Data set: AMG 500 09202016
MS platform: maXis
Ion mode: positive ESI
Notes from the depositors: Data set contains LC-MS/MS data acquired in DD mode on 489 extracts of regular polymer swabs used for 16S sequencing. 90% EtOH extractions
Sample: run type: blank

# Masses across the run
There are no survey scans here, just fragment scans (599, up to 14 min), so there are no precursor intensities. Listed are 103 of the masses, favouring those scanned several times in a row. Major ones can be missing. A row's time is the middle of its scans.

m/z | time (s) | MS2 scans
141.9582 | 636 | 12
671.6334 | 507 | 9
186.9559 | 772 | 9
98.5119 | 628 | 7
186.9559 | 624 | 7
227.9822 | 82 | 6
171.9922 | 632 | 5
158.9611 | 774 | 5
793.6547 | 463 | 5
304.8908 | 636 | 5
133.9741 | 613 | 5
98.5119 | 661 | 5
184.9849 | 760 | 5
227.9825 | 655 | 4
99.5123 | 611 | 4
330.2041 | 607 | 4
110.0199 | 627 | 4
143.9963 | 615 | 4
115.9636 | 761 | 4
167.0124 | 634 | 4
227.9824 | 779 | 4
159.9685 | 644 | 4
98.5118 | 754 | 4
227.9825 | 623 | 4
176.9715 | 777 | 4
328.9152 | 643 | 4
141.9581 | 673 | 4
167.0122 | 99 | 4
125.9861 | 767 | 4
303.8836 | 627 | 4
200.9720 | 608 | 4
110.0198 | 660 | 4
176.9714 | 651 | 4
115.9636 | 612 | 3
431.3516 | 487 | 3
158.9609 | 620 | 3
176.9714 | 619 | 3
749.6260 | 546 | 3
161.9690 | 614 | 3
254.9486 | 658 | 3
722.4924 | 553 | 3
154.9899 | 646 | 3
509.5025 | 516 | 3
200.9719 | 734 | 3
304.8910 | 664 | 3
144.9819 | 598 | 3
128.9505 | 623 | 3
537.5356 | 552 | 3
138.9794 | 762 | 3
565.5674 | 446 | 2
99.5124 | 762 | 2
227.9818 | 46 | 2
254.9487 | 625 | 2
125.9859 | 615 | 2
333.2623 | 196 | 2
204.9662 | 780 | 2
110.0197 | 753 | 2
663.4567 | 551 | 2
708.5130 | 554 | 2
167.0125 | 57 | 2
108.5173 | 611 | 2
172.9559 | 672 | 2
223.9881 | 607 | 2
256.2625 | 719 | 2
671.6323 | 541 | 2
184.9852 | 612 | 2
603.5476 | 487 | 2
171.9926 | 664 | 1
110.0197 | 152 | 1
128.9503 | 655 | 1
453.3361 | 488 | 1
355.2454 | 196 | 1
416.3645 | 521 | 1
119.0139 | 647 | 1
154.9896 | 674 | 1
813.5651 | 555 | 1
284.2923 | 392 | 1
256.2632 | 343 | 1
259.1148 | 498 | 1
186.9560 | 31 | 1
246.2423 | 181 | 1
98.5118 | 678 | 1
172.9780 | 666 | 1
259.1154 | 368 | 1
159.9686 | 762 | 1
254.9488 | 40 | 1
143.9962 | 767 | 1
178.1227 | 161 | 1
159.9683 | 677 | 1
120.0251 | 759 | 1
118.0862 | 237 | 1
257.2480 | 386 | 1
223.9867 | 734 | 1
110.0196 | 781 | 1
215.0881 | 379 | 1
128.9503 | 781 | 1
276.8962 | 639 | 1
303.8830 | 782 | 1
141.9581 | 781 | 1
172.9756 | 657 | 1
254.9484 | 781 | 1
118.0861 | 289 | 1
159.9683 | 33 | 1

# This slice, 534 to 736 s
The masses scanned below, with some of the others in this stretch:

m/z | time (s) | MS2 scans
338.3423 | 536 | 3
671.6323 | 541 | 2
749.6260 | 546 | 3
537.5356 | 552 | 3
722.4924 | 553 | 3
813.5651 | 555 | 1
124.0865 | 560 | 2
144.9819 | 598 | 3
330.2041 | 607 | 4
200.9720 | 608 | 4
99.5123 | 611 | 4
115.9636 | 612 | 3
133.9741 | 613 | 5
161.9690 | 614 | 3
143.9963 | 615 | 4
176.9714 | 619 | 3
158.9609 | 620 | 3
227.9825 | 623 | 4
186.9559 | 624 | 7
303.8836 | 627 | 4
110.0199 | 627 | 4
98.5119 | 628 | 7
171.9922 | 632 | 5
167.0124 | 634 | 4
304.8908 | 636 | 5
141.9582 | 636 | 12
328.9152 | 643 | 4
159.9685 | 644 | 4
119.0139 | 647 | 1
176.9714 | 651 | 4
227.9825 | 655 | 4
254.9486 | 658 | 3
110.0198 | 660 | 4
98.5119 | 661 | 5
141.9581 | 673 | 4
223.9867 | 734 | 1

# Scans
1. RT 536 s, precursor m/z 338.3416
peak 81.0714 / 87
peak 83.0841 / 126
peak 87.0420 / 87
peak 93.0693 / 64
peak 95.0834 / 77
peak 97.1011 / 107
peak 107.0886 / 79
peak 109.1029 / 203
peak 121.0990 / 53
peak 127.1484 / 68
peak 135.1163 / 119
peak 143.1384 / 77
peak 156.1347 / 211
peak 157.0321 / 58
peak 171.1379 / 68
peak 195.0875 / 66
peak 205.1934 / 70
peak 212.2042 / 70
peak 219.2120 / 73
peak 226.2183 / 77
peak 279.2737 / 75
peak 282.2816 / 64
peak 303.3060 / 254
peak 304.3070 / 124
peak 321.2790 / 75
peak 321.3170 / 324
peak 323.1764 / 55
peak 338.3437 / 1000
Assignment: Ion formula C22H44NO+; adduct and structure open.

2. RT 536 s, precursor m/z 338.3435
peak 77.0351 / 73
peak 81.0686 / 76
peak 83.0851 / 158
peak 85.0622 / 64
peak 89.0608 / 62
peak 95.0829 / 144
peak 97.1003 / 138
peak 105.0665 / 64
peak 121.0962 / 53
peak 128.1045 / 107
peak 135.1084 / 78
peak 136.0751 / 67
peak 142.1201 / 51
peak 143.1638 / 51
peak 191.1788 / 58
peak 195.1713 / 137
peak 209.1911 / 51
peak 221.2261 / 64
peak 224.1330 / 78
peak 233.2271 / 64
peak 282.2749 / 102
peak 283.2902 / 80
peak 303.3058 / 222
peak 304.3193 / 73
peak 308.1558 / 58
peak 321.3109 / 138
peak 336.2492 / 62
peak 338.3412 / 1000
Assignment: Ion formula probably C22H44NO+.

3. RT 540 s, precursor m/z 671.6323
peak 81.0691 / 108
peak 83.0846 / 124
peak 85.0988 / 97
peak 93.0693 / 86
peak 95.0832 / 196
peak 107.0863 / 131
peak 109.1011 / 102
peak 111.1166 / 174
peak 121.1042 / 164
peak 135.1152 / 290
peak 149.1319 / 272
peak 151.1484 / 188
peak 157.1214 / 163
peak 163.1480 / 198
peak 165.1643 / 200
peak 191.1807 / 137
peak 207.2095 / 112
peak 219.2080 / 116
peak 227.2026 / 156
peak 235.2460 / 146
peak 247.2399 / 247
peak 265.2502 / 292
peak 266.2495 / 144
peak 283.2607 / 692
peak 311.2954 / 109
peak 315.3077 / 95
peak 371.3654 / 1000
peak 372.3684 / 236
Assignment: No confident match or formula.

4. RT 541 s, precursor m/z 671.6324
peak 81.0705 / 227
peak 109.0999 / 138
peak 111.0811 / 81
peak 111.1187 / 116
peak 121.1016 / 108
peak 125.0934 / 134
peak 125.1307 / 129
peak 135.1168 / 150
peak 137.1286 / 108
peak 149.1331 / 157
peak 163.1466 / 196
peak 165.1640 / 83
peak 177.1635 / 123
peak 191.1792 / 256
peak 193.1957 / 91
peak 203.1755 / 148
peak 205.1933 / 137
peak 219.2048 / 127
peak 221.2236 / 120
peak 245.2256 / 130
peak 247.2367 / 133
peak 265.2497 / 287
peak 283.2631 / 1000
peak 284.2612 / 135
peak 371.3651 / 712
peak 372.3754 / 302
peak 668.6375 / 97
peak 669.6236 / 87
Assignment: Ion formula probably C45H83O3+. (p = 0.59).
Peak assignments: 81.0705 C6H9+; 111.0811 C7H11O+; 121.1016 C9H13+; 135.1168 C10H15+; 149.1331 C11H17+; 165.1640 C12H21+; 177.1635 C13H21+; 191.1792 C14H23+; 193.1957 C14H25+; 245.2256 C18H29+; 283.2631 C18H35O2+; 371.3651 C27H47+; 372.3754 C27H48+•
Ranked candidates for C45H82O3 [M+H]+: CCCCCCC(O)CCCCCCCCCCC(=O)OC1CCC2(C)C(CCC3C2CCC2(C)C(C(C)CCCC(C)C)CCC32)C1 10%; CCCCCCC(O)CCCCCCCCCCC(=O)OCC(C)CCCC(C)C1CCC2C3CCC4CCCCC4(C)C3CCC12C (in silico) 4%; something else 86%

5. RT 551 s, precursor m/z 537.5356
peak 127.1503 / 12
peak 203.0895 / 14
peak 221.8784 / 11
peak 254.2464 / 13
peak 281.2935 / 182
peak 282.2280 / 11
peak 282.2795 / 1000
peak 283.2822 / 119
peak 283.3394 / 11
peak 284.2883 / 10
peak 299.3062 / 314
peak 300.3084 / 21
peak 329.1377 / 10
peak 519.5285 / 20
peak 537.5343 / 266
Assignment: [M+H]+ of C34H68N2O2; a weak lead is N-[2-(hexadecanoylamino)ethyl]hexadecanamide, CCCCCCCCCCCCCCCC(=O)NCCNC(=O)CCCCCCCCCCCCCCC or something close to it. (p = 0.68). Likely class: Fatty Acyls.
Peak assignments: 281.2935 C18H37N2+; 282.2795 C18H36NO+; 299.3062 C18H39N2O+; 537.5343 precursor

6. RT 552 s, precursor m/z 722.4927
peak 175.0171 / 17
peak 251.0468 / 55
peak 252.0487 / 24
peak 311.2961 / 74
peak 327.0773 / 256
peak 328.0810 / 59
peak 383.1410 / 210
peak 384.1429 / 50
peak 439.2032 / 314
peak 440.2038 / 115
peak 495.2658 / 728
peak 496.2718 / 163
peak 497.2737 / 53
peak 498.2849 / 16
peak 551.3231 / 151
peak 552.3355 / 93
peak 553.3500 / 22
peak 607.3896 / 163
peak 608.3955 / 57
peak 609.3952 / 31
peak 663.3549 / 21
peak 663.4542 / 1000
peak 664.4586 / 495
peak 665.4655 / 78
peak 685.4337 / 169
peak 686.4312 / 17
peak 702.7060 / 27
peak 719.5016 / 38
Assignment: Ion formula probably C44H69NO5P+. (p = 0.58).
Peak assignments: 251.0468 C12H12O4P+; 311.2961 C20H39O2+; 327.0773 C18H16O4P+; 439.2032 C26H32O4P+; 495.2658 C30H40O4P+; 607.3896 C38H56O4P+; 663.4542 C42H64O4P+; 665.4655 C42H66O4P+

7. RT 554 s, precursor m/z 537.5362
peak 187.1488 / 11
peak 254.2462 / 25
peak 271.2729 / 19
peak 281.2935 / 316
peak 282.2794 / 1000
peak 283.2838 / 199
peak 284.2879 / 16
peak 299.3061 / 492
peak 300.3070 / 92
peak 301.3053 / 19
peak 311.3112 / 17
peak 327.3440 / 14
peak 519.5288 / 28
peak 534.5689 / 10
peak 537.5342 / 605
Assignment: [M+H]+ of C34H68N2O2; a weak lead is N-[2-(hexadecanoylamino)ethyl]hexadecanamide, CCCCCCCCCCCCCCCC(=O)NCCNC(=O)CCCCCCCCCCCCCCC or something close to it. (p = 0.68). Likely class: Fatty Acyls.
Peak assignments: 281.2935 C18H37N2+; 282.2794 C18H36NO+; 299.3061 C18H39N2O+; 537.5342 precursor

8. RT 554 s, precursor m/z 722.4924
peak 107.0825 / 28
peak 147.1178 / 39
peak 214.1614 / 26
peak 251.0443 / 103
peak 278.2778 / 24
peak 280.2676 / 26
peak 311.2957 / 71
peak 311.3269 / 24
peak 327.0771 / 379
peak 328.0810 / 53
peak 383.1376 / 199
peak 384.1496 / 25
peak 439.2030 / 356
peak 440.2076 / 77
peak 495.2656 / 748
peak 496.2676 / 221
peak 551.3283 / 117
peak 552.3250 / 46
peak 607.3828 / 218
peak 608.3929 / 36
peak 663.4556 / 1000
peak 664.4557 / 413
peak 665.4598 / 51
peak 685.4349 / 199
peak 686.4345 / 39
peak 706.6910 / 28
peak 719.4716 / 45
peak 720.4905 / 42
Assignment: Ion formula probably C44H69NO5P+. (p = 0.58).
Peak assignments: 311.2957 C20H39O2+; 327.0771 C18H16O4P+; 383.1376 C22H24O4P+; 439.2030 C26H32O4P+; 495.2656 C30H40O4P+; 551.3283 C34H48O4P+; 552.3250 C33H47NO4P+; 663.4556 C42H64O4P+

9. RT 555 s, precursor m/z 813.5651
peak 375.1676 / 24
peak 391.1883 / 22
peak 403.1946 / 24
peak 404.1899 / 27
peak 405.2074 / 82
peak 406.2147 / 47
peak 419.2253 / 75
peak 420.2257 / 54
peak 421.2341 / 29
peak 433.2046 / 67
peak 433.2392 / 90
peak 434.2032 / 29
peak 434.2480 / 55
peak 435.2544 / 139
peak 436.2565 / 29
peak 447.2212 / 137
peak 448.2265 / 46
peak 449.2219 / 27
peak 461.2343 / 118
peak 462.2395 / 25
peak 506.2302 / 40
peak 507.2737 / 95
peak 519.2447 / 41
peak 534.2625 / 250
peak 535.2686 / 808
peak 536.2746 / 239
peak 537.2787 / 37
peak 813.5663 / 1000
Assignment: [M+H]+ of C53H72N4O3; a weak lead is C=CC1=C(C)C2=NC1=CC1=NC(=CC3=C(C)C4=C(O)CC(=C5NC(=C2)C(C)C5CCC(=O)OCC=C(C)CCCC(C)CCCC(C)CCCC(C)C)C4=N3)C(CC)=C1C or something close to it. (p = 0.54).
Peak assignments: 405.2074 C27H25N4+; 406.2147 C29H28NO+; 419.2253 C28H27N4+; 420.2257 C25H30N3O3+; 433.2392 C29H29N4+; 434.2480 C31H32NO+; 435.2544 C29H31N4+; 447.2212 C31H29NO2+•; 461.2343 C30H29N4O+; 507.2737 C32H35N4O2+; 534.2625 C33H34N4O3+•; 535.2686 C33H35N4O3+; 813.5663 precursor

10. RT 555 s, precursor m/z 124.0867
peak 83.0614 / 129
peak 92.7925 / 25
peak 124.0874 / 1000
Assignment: Ion formula C6H10N3+; adduct and structure open. A better scan would help confirm this.

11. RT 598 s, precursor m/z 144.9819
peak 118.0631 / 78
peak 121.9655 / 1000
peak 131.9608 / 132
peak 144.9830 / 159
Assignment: Ion formula probably C2H7ClO3P+. Much of the strong signal is not assigned to this ion.

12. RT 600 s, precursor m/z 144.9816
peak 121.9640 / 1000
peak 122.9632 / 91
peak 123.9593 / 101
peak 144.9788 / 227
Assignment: Ion C2H7ClO3P+, likely [M+H]+ of C2H6ClO3P; structure open. Much of the strong signal is not assigned to this ion.

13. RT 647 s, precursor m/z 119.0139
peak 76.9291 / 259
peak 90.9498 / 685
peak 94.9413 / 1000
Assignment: Likely inorganic or metal-containing ion. (p = 0.80)

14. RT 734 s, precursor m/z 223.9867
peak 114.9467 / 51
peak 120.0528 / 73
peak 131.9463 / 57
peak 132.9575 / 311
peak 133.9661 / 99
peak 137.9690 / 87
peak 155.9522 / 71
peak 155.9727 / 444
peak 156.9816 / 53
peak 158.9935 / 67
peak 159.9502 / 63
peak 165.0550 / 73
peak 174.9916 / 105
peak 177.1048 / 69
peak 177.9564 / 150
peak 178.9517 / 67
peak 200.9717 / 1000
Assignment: Likely inorganic or metal-containing ion. (p = 0.80)

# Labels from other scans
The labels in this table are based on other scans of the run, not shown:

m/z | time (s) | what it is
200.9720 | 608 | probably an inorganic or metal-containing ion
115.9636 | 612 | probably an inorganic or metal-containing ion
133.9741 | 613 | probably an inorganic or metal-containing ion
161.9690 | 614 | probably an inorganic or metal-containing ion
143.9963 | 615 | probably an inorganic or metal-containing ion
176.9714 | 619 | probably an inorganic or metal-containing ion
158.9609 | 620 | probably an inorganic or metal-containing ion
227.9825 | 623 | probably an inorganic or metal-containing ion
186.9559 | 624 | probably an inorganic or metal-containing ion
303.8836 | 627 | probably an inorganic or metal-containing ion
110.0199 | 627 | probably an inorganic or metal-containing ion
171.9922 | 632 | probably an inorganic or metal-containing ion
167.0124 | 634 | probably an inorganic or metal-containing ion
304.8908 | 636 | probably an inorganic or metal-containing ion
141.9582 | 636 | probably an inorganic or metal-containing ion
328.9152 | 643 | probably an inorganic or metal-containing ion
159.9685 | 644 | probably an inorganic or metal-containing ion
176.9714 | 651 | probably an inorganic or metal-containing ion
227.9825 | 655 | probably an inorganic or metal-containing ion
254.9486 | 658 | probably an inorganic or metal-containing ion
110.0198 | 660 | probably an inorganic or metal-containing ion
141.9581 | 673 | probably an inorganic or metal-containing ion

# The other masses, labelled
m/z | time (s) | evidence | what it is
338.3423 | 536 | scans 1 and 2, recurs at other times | probably C22H44NO+ (perhaps background, or a peak's tail)
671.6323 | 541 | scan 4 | tentatively C45H83O3+
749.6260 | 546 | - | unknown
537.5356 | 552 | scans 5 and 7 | tentatively N-[2-(hexadecanoylamino)ethyl]hexadecanamide or an isomer, C34H68N2O2 [M+H]+, usually a lab contaminant
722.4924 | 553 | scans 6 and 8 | tentatively C44H69NO5P+
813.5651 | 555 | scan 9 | tentatively C=CC1=C(C)C2=NC1=CC1=NC(=CC3=C(C)C4=C(O)CC(=C5NC(=C2)C(C)C5CCC(=O)OCC=C(C)CCCC(C)CCCC(C)CCCC(C)C)C4=N3)C(CC)=C1C or an isomer, C53H72N4O3 [M+H]+
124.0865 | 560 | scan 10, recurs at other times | probably C6H10N3+ (perhaps background, or a peak's tail)
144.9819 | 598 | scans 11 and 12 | probably C2H6ClO3P [M+H]+ (the spectrum may be mixed)
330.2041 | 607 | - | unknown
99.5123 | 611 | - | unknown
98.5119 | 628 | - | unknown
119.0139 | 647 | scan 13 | probably an inorganic or metal-containing ion
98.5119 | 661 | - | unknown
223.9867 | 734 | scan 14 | probably an inorganic or metal-containing ion